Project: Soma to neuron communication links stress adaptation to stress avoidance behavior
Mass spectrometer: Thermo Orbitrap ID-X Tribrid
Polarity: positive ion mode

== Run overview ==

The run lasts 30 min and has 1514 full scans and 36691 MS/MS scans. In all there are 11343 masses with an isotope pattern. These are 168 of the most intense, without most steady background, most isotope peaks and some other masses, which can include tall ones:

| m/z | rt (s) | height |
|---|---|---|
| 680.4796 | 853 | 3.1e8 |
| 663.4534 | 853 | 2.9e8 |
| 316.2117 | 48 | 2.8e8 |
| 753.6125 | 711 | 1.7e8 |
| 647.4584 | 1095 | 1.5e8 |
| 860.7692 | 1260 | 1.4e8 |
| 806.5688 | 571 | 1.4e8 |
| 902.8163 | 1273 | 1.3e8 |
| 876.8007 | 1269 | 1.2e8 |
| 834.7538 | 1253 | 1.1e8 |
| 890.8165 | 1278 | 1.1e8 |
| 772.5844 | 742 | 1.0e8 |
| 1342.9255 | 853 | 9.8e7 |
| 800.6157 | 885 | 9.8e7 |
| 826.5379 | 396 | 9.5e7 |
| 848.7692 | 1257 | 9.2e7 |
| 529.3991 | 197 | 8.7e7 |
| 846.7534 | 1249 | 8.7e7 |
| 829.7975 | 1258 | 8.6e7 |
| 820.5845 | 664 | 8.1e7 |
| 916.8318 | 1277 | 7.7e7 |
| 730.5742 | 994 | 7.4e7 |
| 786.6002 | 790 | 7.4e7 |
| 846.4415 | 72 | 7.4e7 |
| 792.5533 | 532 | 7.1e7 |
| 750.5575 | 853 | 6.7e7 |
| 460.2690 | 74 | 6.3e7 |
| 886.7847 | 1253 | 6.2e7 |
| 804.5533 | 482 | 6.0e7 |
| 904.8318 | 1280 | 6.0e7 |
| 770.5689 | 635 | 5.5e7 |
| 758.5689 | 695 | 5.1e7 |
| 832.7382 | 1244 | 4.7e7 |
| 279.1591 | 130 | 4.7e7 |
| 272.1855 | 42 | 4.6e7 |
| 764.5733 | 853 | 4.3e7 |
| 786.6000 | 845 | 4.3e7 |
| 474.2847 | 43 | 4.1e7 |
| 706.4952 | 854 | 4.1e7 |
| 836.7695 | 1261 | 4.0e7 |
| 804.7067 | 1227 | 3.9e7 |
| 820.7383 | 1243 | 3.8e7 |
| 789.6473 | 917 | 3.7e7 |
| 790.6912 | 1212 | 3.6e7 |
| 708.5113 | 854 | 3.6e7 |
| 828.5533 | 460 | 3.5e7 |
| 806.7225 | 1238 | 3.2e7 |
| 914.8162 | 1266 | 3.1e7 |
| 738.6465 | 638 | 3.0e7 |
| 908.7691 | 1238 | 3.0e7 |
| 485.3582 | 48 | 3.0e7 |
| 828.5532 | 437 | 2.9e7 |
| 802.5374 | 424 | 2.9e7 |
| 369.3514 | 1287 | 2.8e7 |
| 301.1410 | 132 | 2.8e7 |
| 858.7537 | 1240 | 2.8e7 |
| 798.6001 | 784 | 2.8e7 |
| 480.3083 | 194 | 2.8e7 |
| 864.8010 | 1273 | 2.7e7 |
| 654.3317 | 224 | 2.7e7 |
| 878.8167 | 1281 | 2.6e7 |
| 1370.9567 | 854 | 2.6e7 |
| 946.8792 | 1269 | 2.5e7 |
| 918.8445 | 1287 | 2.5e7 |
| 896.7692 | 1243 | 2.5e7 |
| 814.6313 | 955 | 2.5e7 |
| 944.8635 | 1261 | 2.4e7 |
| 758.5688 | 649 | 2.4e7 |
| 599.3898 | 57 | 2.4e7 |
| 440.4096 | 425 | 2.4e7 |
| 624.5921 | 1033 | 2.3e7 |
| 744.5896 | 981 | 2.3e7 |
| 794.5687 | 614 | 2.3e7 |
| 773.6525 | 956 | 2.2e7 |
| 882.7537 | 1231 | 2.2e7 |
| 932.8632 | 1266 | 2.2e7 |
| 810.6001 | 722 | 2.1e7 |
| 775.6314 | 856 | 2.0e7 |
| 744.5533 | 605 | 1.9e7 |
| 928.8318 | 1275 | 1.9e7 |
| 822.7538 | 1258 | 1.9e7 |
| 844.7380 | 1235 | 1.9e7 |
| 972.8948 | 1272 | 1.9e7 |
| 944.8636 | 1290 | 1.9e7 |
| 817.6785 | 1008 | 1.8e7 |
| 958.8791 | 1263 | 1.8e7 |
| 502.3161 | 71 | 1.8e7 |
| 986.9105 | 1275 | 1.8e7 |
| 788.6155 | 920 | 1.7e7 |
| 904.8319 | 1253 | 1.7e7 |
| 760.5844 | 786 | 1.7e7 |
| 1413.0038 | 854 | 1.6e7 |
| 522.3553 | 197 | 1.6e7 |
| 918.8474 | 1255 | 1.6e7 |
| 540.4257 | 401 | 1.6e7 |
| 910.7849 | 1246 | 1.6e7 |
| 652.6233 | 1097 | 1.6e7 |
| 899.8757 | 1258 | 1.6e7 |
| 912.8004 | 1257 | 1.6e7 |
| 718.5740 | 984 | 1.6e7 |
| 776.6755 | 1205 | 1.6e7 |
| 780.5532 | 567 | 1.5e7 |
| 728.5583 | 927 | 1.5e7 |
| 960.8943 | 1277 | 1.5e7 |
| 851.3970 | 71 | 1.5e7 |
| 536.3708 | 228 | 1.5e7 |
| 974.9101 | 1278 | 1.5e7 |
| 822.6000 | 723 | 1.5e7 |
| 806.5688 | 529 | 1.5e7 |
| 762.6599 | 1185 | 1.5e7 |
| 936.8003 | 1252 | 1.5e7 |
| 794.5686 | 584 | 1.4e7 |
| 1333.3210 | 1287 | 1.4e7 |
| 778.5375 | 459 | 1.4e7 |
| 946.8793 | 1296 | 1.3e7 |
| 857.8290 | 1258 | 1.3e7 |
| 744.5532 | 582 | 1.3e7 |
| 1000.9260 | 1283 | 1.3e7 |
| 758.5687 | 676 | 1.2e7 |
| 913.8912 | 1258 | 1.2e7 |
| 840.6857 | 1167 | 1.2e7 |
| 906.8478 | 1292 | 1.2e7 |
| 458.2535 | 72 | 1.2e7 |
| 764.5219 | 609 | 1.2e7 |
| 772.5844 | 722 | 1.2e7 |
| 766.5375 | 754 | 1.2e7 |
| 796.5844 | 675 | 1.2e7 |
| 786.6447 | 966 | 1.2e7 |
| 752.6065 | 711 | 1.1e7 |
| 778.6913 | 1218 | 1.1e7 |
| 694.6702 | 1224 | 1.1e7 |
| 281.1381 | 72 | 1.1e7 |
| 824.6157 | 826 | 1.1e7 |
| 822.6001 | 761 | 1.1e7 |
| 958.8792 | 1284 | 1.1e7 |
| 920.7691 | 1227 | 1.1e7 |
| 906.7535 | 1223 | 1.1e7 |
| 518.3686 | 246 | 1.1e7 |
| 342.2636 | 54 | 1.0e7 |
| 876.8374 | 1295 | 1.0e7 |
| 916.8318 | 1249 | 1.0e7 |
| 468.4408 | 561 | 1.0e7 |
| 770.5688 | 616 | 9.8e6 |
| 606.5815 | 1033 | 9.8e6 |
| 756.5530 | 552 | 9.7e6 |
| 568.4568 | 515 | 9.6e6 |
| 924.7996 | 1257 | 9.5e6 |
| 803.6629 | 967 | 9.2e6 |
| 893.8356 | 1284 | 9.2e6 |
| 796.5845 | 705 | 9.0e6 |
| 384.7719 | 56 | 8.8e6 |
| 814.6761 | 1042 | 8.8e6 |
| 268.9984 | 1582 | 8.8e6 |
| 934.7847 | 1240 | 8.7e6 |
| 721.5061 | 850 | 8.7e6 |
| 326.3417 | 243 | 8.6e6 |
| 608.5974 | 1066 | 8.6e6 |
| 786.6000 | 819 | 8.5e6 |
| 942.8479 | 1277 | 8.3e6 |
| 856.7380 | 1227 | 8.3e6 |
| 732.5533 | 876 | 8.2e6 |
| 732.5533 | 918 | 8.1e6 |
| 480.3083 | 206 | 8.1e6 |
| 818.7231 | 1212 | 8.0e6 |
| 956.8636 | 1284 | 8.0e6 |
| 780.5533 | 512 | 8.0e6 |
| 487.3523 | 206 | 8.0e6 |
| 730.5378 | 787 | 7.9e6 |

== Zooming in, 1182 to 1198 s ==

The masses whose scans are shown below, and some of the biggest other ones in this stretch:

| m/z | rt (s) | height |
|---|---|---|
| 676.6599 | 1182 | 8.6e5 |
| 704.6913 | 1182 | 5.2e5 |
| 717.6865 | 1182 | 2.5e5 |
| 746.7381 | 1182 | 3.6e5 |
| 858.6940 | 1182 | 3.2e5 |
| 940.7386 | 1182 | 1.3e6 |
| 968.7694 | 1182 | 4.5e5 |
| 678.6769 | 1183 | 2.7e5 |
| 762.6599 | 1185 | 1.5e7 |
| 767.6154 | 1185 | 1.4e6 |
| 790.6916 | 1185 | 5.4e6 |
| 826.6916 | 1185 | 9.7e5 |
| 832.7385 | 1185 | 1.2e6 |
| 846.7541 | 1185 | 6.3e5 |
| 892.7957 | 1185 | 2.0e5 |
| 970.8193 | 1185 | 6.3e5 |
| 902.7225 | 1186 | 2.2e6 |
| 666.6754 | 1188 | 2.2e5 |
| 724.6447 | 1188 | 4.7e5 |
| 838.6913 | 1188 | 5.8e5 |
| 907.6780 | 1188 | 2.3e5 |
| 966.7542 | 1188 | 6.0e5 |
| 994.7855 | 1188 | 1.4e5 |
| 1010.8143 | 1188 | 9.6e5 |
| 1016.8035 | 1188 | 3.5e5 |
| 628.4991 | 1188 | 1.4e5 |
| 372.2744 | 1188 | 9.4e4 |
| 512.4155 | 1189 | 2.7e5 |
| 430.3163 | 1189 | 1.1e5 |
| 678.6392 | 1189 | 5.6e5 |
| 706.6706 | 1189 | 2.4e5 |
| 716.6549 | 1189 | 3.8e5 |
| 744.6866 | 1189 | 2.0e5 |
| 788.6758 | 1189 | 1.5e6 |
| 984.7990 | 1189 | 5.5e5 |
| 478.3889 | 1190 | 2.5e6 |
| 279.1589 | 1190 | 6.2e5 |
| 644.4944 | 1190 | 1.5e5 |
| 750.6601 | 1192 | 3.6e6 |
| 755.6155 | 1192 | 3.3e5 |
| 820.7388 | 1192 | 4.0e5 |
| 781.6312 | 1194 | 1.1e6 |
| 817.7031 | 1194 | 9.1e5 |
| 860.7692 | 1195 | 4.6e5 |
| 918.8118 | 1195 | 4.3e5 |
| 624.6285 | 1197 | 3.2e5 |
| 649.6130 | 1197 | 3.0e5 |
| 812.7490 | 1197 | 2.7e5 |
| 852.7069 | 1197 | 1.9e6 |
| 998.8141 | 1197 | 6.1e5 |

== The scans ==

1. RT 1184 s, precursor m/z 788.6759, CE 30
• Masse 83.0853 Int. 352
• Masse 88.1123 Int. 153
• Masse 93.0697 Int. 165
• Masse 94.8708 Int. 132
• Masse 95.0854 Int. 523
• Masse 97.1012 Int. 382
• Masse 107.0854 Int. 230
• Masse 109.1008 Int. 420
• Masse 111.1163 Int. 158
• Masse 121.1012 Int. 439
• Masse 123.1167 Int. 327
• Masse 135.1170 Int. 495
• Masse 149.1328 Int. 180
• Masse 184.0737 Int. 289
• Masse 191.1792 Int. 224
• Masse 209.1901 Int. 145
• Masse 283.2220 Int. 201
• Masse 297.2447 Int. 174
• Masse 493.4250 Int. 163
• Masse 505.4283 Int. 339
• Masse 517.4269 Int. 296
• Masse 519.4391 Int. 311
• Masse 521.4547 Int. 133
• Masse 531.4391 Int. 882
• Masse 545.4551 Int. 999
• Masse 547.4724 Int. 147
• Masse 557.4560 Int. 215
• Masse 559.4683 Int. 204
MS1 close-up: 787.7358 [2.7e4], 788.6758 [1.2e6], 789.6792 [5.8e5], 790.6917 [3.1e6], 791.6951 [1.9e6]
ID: Composition C49H90NO6+; not identified further. Estimated probability 1.00. Class: Glycerolipids.
Peak assignments: 557.4560 C36H61O4+ | 547.4724 C35H63O4+ | 545.4551 C35H61O4+ | 531.4391 C34H59O4+ | 521.4547 C33H61O4+ | 519.4391 C33H59O4+ | 493.4250 C31H57O4+ | 297.2447 C21H31N+• | 209.1901 C14H25O+ | 191.1792 C14H23+ | 149.1328 C11H17+ | 135.1170 C10H15+ | 123.1167 C9H15+ | 121.1012 C9H13+ | 111.1163 C8H15+ | 109.1008 C8H13+ | 107.0854 C8H11+ | 97.1012 C7H13+ | 95.0854 C7H11+ | 93.0697 C7H9+ | 83.0853 C6H11+

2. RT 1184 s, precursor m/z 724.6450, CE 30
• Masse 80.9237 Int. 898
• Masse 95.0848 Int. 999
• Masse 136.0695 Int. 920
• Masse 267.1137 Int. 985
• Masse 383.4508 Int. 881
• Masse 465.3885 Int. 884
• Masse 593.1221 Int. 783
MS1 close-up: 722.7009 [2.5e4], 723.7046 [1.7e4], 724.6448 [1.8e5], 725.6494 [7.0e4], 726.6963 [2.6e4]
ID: Ion formula probably C44H86NO6+.

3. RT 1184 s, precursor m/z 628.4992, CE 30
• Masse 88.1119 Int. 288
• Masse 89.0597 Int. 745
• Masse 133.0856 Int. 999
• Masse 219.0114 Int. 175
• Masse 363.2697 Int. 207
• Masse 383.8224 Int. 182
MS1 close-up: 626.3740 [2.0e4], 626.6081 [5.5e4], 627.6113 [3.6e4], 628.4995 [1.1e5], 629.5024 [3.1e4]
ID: Ion formula probably C32H70NO10+. Estimated probability 0.73.
Peak assignments: 133.0856 C6H13O3+ | 89.0597 C4H9O2+

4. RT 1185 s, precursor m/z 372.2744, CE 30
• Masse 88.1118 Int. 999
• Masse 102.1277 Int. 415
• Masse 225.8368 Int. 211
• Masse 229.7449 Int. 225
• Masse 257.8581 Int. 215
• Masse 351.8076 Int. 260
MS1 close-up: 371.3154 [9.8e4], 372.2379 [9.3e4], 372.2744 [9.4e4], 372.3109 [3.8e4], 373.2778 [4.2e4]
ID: Ion formula probably C20H38NO5+. Estimated probability 0.82. The spectrum may be mixed.

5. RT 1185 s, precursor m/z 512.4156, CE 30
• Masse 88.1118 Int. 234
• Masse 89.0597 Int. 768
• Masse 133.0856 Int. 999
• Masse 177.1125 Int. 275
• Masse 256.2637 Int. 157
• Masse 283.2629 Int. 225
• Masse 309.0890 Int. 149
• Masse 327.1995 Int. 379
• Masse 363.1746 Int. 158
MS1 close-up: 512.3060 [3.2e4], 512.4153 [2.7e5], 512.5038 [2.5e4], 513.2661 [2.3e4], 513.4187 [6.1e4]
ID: Composition C26H58NO8+; not identified further. Estimated probability 0.99. Class: Organooxygen compounds.
Peak assignments: 256.2637 C16H34NO+ | 177.1125 C8H17O4+ | 133.0856 C6H13O3+ | 89.0597 C4H9O2+

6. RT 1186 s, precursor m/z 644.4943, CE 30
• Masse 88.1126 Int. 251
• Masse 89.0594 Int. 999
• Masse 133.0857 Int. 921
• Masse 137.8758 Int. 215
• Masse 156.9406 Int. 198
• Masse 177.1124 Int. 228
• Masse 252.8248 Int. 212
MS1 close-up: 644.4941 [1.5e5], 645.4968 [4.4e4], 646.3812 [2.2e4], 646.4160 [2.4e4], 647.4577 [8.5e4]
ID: Composition C32H70NO11+; not identified further. Estimated probability 0.99. Class: Organooxygen compounds.
Peak assignments: 177.1124 C8H17O4+ | 133.0857 C6H13O3+ | 89.0594 C4H9O2+

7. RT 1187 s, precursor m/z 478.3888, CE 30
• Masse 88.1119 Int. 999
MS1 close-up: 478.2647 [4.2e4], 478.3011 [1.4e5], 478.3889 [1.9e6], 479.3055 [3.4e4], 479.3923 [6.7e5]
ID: Ion formula probably C29H52NO4+. Estimated probability 0.82. Class: Steroids and steroid derivatives.
Peak assignments: 88.1119 C5H14N+

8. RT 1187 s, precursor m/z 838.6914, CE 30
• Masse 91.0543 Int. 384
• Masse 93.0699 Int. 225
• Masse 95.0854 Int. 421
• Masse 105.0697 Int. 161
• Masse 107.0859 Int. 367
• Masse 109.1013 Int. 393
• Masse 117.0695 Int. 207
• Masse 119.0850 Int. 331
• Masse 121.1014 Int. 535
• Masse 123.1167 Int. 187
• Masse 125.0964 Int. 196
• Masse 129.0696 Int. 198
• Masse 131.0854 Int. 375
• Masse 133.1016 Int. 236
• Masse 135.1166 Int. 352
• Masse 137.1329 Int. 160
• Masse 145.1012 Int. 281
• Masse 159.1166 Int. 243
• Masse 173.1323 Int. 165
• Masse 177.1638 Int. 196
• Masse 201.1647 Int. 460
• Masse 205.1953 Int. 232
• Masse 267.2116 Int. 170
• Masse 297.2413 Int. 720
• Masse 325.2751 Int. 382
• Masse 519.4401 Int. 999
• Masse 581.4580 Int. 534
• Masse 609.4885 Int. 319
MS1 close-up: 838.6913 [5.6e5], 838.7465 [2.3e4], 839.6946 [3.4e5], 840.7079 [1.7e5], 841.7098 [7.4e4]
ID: Composition C53H92NO6+; not identified further. Estimated probability 1.00. Class: Glycerolipids.
Peak assignments: 519.4401 C33H59O4+ | 325.2751 C23H35N+• | 297.2413 C18H33O3+ | 205.1953 C15H25+ | 177.1638 C13H21+ | 173.1323 C13H17+ | 159.1166 C12H15+ | 145.1012 C11H13+ | 137.1329 C10H17+ | 135.1166 C10H15+ | 133.1016 C10H13+ | 131.0854 C10H11+ | 129.0696 C10H9+ | 125.0964 C8H13O+ | 123.1167 C9H15+ | 121.1014 C9H13+ | 119.0850 C9H11+ | 117.0695 C9H9+ | 109.1013 C8H13+ | 107.0859 C8H11+ | 105.0697 C8H9+ | 95.0854 C7H11+ | 93.0699 C7H9+ | 91.0543 C7H7+

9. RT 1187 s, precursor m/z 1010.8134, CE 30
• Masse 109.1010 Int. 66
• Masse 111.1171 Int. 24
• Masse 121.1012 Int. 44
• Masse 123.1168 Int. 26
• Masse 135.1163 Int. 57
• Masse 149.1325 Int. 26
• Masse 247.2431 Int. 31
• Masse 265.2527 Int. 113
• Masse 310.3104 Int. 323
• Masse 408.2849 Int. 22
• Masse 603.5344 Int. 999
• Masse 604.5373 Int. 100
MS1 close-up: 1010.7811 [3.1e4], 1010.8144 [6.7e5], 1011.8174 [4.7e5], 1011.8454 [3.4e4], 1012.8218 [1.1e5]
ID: Likely formula C59H112NO9P ([M+H]+, ion C59H113NO9P+). Estimated probability 0.94. Class: Glycerophospholipids.
Peak assignments: 603.5344 C39H71O4+ | 310.3104 C20H40NO+ | 265.2527 C18H33O+ | 135.1163 C10H15+ | 121.1012 C9H13+ | 109.1010 C8H13+
Chance of each structure for C59H112NO9P [M+H]+: 0.44 CCCCCCCCC=CCCCCCCCC(=O)OCC(COP(=O)(O)OCCNC(=O)CCCCCCCCCCCCCCCCC)OC(=O)CCCCCCCC=CCCCCCCCC | 0.56 none of these

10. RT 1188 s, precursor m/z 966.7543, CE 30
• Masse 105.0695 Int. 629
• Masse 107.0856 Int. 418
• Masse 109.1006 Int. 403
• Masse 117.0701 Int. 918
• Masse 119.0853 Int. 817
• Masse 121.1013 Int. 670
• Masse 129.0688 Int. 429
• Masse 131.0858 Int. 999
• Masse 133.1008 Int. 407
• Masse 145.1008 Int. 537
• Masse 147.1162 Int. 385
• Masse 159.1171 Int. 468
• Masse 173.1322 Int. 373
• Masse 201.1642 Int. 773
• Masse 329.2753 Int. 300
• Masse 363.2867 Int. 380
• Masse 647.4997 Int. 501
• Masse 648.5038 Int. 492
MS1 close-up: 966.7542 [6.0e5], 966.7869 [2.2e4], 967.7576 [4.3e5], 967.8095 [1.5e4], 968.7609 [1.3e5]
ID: Likely formula C63H96O6 ([M+NH4]+, ion C63H100NO6+). Estimated probability 0.95. Class: Glycerolipids.
Peak assignments: 201.1642 C15H21+ | 173.1322 C13H17+ | 159.1171 C12H15+ | 147.1162 C11H15+ | 145.1008 C11H13+ | 133.1008 C10H13+ | 131.0858 C10H11+ | 129.0688 C10H9+ | 121.1013 C9H13+ | 119.0853 C9H11+ | 117.0701 C9H9+ | 109.1006 C8H13+ | 107.0856 C8H11+ | 105.0695 C8H9+

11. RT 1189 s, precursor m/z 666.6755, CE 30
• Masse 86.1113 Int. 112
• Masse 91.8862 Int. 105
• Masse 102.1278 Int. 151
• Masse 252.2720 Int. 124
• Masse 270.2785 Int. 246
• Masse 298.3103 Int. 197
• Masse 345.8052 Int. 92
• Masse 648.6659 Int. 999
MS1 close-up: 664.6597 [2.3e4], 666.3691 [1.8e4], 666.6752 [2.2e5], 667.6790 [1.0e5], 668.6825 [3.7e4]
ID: Likely formula C43H87NO3 ([M+H]+, ion C43H88NO3+). Estimated probability 0.95. Class: Sphingolipids.
Peak assignments: 648.6659 C43H86NO2+ (H2O lost) | 298.3103 C19H40NO+ | 270.2785 C17H36NO+ | 102.1278 C6H16N+

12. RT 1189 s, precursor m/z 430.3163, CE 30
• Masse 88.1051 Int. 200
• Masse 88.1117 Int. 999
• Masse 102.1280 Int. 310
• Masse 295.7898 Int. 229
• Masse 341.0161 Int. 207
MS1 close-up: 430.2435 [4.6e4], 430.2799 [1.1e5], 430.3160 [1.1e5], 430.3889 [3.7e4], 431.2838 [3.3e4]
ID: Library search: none. Tentative formulas, best first: C23H44NO6+ 0.59. If right, neutral C23H43NO6, [M+H]+. Assuming C23H44NO6+: assigned product ions: 102.1280 C6H16N+, 88.1117 C5H14N+. The spectrum may be mixed.

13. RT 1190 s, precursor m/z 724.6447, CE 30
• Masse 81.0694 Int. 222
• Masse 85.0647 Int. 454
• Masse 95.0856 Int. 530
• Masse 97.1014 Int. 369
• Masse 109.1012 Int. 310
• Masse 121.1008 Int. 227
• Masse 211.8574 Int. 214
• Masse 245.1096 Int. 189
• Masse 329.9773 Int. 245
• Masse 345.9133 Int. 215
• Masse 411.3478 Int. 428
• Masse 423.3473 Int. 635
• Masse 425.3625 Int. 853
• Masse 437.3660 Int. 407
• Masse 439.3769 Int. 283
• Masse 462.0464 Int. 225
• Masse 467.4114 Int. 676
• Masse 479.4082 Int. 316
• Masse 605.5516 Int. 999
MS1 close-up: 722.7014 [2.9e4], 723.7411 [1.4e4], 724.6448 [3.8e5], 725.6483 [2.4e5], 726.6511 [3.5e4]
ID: Composition C44H86NO6+; not identified further. Estimated probability 0.96. Class: Glycerolipids.
Peak assignments: 605.5516 C42H71NO+• | 479.4082 C30H55O4+ | 439.3769 C27H51O4+ | 425.3625 C26H49O4+ | 423.3473 C26H47O4+ | 121.1008 C9H13+ | 109.1012 C8H13+ | 97.1014 C7H13+ | 95.0856 C7H11+ | 85.0647 C5H9O+ | 81.0694 C6H9+

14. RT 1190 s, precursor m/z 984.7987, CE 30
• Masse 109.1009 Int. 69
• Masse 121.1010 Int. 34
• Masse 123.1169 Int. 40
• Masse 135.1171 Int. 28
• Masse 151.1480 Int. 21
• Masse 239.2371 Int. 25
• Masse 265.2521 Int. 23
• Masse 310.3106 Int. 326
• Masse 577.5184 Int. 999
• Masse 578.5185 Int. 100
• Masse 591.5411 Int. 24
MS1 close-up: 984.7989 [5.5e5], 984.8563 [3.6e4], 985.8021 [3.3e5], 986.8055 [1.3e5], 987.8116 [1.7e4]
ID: Tentatively CCCCCCCCC=CCCCCCCCCCCCCCC(=O)OC(COC(=O)CCCCCCCCC)COP(=O)(O)OCCNC(=O)CCCCCCCCCCCCCCCCC or a related isomer (C57H110NO9P, [M+H]+). Estimated probability 0.53. Class: Glycerophospholipids.
Peak assignments: 577.5184 C37H69O4+ | 310.3106 C20H40NO+ | 109.1009 C8H13+

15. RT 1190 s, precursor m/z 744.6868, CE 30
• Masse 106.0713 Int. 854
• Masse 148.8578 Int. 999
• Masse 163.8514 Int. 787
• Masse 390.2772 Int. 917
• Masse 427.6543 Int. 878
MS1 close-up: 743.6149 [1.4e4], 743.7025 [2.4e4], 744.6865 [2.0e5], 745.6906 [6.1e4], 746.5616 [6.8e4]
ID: Ion formula probably C48H90NO4+. A better scan would help confirm this. Much of the strong signal is not assigned to this ion.

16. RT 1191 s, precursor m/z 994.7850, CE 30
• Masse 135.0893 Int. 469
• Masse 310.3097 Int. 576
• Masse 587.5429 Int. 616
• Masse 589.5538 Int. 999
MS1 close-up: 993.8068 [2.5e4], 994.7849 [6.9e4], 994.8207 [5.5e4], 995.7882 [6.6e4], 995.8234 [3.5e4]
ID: Ion formula probably C65H104NO6+. Estimated probability 0.54.
Peak assignments: 589.5538 C39H73O3+ | 587.5429 C42H69N+• | 310.3097 C20H40NO+

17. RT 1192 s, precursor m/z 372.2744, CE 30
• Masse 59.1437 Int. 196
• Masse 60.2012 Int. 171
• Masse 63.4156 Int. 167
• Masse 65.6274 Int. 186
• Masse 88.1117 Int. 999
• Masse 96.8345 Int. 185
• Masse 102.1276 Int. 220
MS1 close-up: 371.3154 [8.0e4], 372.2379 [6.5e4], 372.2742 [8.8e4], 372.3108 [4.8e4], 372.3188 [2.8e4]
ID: Ion formula probably C20H38NO5+. Estimated probability 0.62. The spectrum may be mixed.
Peak assignments: 102.1276 C6H16N+ | 88.1117 C5H14N+

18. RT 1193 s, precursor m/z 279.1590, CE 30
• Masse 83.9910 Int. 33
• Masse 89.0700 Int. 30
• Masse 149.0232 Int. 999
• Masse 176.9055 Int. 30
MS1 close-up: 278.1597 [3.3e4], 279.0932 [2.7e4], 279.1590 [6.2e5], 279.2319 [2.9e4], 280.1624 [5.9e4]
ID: Ion formula probably C16H23O4+. Estimated probability 0.89. Class: Benzene and substituted derivatives.
Peak assignments: 149.0232 C8H5O3+
Chance of each structure for C16H22O4 [M+H]+: 0.26 Diisobutyl phthalate, CC(C)COC(=O)c1ccccc1C(=O)OCC(C)C | 0.06 Dibutyl phthalate, CCCCOC(=O)c1ccccc1C(=O)OCCCC | 0.05 Octyl hydrogen phthalate, CCCCCCCCOC(=O)c1ccccc1C(=O)O | 0.03 MEHP, CCCCC(CC)COC(=O)c1ccccc1C(=O)O | 0.60 none of these

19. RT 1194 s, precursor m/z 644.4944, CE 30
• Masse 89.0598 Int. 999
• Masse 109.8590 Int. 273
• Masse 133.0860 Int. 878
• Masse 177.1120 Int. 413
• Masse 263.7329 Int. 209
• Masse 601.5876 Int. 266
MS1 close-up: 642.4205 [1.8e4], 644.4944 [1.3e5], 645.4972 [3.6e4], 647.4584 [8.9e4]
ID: Tentatively CCCCCCCCCCCCOCCOCCOCCOCCOCCOCCOCCOCCOCCOCCO or a related isomer (C32H66O11, [M+NH4]+). Estimated probability 0.51. Class: Organooxygen compounds.
Peak assignments: 177.1120 C8H17O4+ | 133.0860 C6H13O3+ | 89.0598 C4H9O2+
Chance of each structure for C32H66O11 [M+NH4]+: 0.31 CCCCCCCCCCCCOCCOCCOCCOCCOCCOCCOCCOCCOCCOCCO | 0.03 CCCCCCCCCCCCC(O)COCCOCCOCCOCCOCCOCCOCCOCCOCCO | 0.66 none of these

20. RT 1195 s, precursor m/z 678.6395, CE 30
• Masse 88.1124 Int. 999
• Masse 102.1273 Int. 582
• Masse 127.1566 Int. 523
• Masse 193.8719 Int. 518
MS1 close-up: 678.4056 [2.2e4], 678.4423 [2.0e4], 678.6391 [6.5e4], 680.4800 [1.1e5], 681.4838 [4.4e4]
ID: Ion formula probably C43H84NO4+. A better scan would help confirm this. Estimated probability 0.69.

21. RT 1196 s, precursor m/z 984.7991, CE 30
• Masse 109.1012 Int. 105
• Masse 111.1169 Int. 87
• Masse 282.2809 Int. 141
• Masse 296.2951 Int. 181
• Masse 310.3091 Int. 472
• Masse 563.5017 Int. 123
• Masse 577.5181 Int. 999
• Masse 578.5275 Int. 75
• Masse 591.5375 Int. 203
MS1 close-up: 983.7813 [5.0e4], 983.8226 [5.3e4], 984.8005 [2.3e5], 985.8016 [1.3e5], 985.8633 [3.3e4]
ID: Tentatively CCCCCCCCC=CCCCCCCCCCCCCCC(=O)OC(COC(=O)CCCCCCCCC)COP(=O)(O)OCCNC(=O)CCCCCCCCCCCCCCCCC or a related isomer (C57H110NO9P, [M+H]+). Estimated probability 0.52. Class: Glycerophospholipids.
Peak assignments: 578.5275 C33H73NO4P+ | 577.5181 C37H69O4+ | 563.5017 C36H67O4+ | 310.3091 C20H40NO+ | 296.2951 C19H38NO+ | 111.1169 C8H15+ | 109.1012 C8H13+

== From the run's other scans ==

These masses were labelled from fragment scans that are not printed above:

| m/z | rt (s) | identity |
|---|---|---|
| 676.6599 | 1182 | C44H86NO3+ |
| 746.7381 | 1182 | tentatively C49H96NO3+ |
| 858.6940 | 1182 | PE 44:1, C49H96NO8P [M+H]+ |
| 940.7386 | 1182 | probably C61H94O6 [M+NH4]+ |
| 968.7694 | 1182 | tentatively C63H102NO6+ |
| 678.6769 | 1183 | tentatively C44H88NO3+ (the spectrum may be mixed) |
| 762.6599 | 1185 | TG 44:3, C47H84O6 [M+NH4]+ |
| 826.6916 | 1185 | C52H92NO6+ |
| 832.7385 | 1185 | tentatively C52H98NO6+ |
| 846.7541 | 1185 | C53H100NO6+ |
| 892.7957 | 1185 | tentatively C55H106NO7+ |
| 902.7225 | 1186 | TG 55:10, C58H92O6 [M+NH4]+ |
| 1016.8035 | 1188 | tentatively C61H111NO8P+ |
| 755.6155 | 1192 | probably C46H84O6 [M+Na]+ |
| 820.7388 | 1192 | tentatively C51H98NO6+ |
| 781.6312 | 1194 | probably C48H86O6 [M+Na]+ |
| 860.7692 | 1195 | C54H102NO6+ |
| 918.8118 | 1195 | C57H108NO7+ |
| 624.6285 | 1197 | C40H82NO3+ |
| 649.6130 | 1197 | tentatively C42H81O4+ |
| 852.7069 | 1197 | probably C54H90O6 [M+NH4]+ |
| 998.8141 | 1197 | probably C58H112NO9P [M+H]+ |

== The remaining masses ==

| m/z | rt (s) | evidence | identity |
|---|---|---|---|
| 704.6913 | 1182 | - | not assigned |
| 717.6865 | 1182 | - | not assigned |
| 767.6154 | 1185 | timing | probably [M+Na]+ of the molecule that gives 762.6599 (TG 44:3) |
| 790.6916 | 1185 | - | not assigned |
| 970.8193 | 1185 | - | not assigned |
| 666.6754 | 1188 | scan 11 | probably C43H87NO3 [M+H]+ |
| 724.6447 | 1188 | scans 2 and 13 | tentatively C44H86NO6+ |
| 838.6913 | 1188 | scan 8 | C53H92NO6+ |
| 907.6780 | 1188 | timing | probably [M+Na]+ of the molecule that gives 902.7225 (TG 55:10) |
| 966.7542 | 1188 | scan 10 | probably C63H96O6 [M+NH4]+ |
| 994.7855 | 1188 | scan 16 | tentatively C65H104NO6+ |
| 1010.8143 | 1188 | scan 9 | probably C59H112NO9P [M+H]+ |
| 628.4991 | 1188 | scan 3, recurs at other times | tentatively C32H70NO10+ (perhaps background, or a peak's tail) |
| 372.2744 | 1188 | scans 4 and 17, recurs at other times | tentatively C20H38NO5+ (the spectrum may be mixed) (perhaps background, or a peak's tail) |
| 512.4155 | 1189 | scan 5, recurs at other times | C26H58NO8+ (perhaps background, or a peak's tail) |
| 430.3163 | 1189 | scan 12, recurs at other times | not assigned (perhaps background, or a peak's tail) |
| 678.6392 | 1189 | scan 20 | tentatively C43H84NO4+ |
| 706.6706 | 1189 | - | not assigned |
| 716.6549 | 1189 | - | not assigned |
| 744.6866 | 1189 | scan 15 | tentatively C48H90NO4+ (the spectrum may be mixed) |
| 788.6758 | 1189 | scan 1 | C49H90NO6+ |
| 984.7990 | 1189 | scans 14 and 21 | tentatively CCCCCCCCC=CCCCCCCCCCCCCCC(=O)OC(COC(=O)CCCCCCCCC)COP(=O)(O)OCCNC(=O)CCCCCCCCCCCCCCCCC or an isomer, C57H110NO9P [M+H]+ |
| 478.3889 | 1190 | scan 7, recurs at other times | tentatively C29H52NO4+ (perhaps background, or a peak's tail) |
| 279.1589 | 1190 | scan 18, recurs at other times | tentatively C16H23O4+ (perhaps background, or a peak's tail) |
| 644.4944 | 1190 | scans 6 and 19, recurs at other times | tentatively CCCCCCCCCCCCOCCOCCOCCOCCOCCOCCOCCOCCOCCOCCO or an isomer, C32H66O11 [M+NH4]+, usually a lab contaminant (perhaps background, or a peak's tail) |
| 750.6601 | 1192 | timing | probably [M+NH4]+ of the molecule that gives 755.6155 (C46H84O6) |
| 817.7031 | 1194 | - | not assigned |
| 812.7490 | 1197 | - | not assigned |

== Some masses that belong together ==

- At 1185 s, 2 masses probably come from one molecule, TG 44:3 (C47H84O6): 762.6599 [M+NH4]+ and 767.6154 [M+Na]+.
- At 1186 s, 2 masses probably come from one molecule, TG 55:10 (C58H92O6): 902.7225 [M+NH4]+ and 907.6780 [M+Na]+.
- At 1192 s, 2 masses probably come from one molecule, C46H84O6: 755.6155 [M+Na]+ and 750.6601 [M+NH4]+.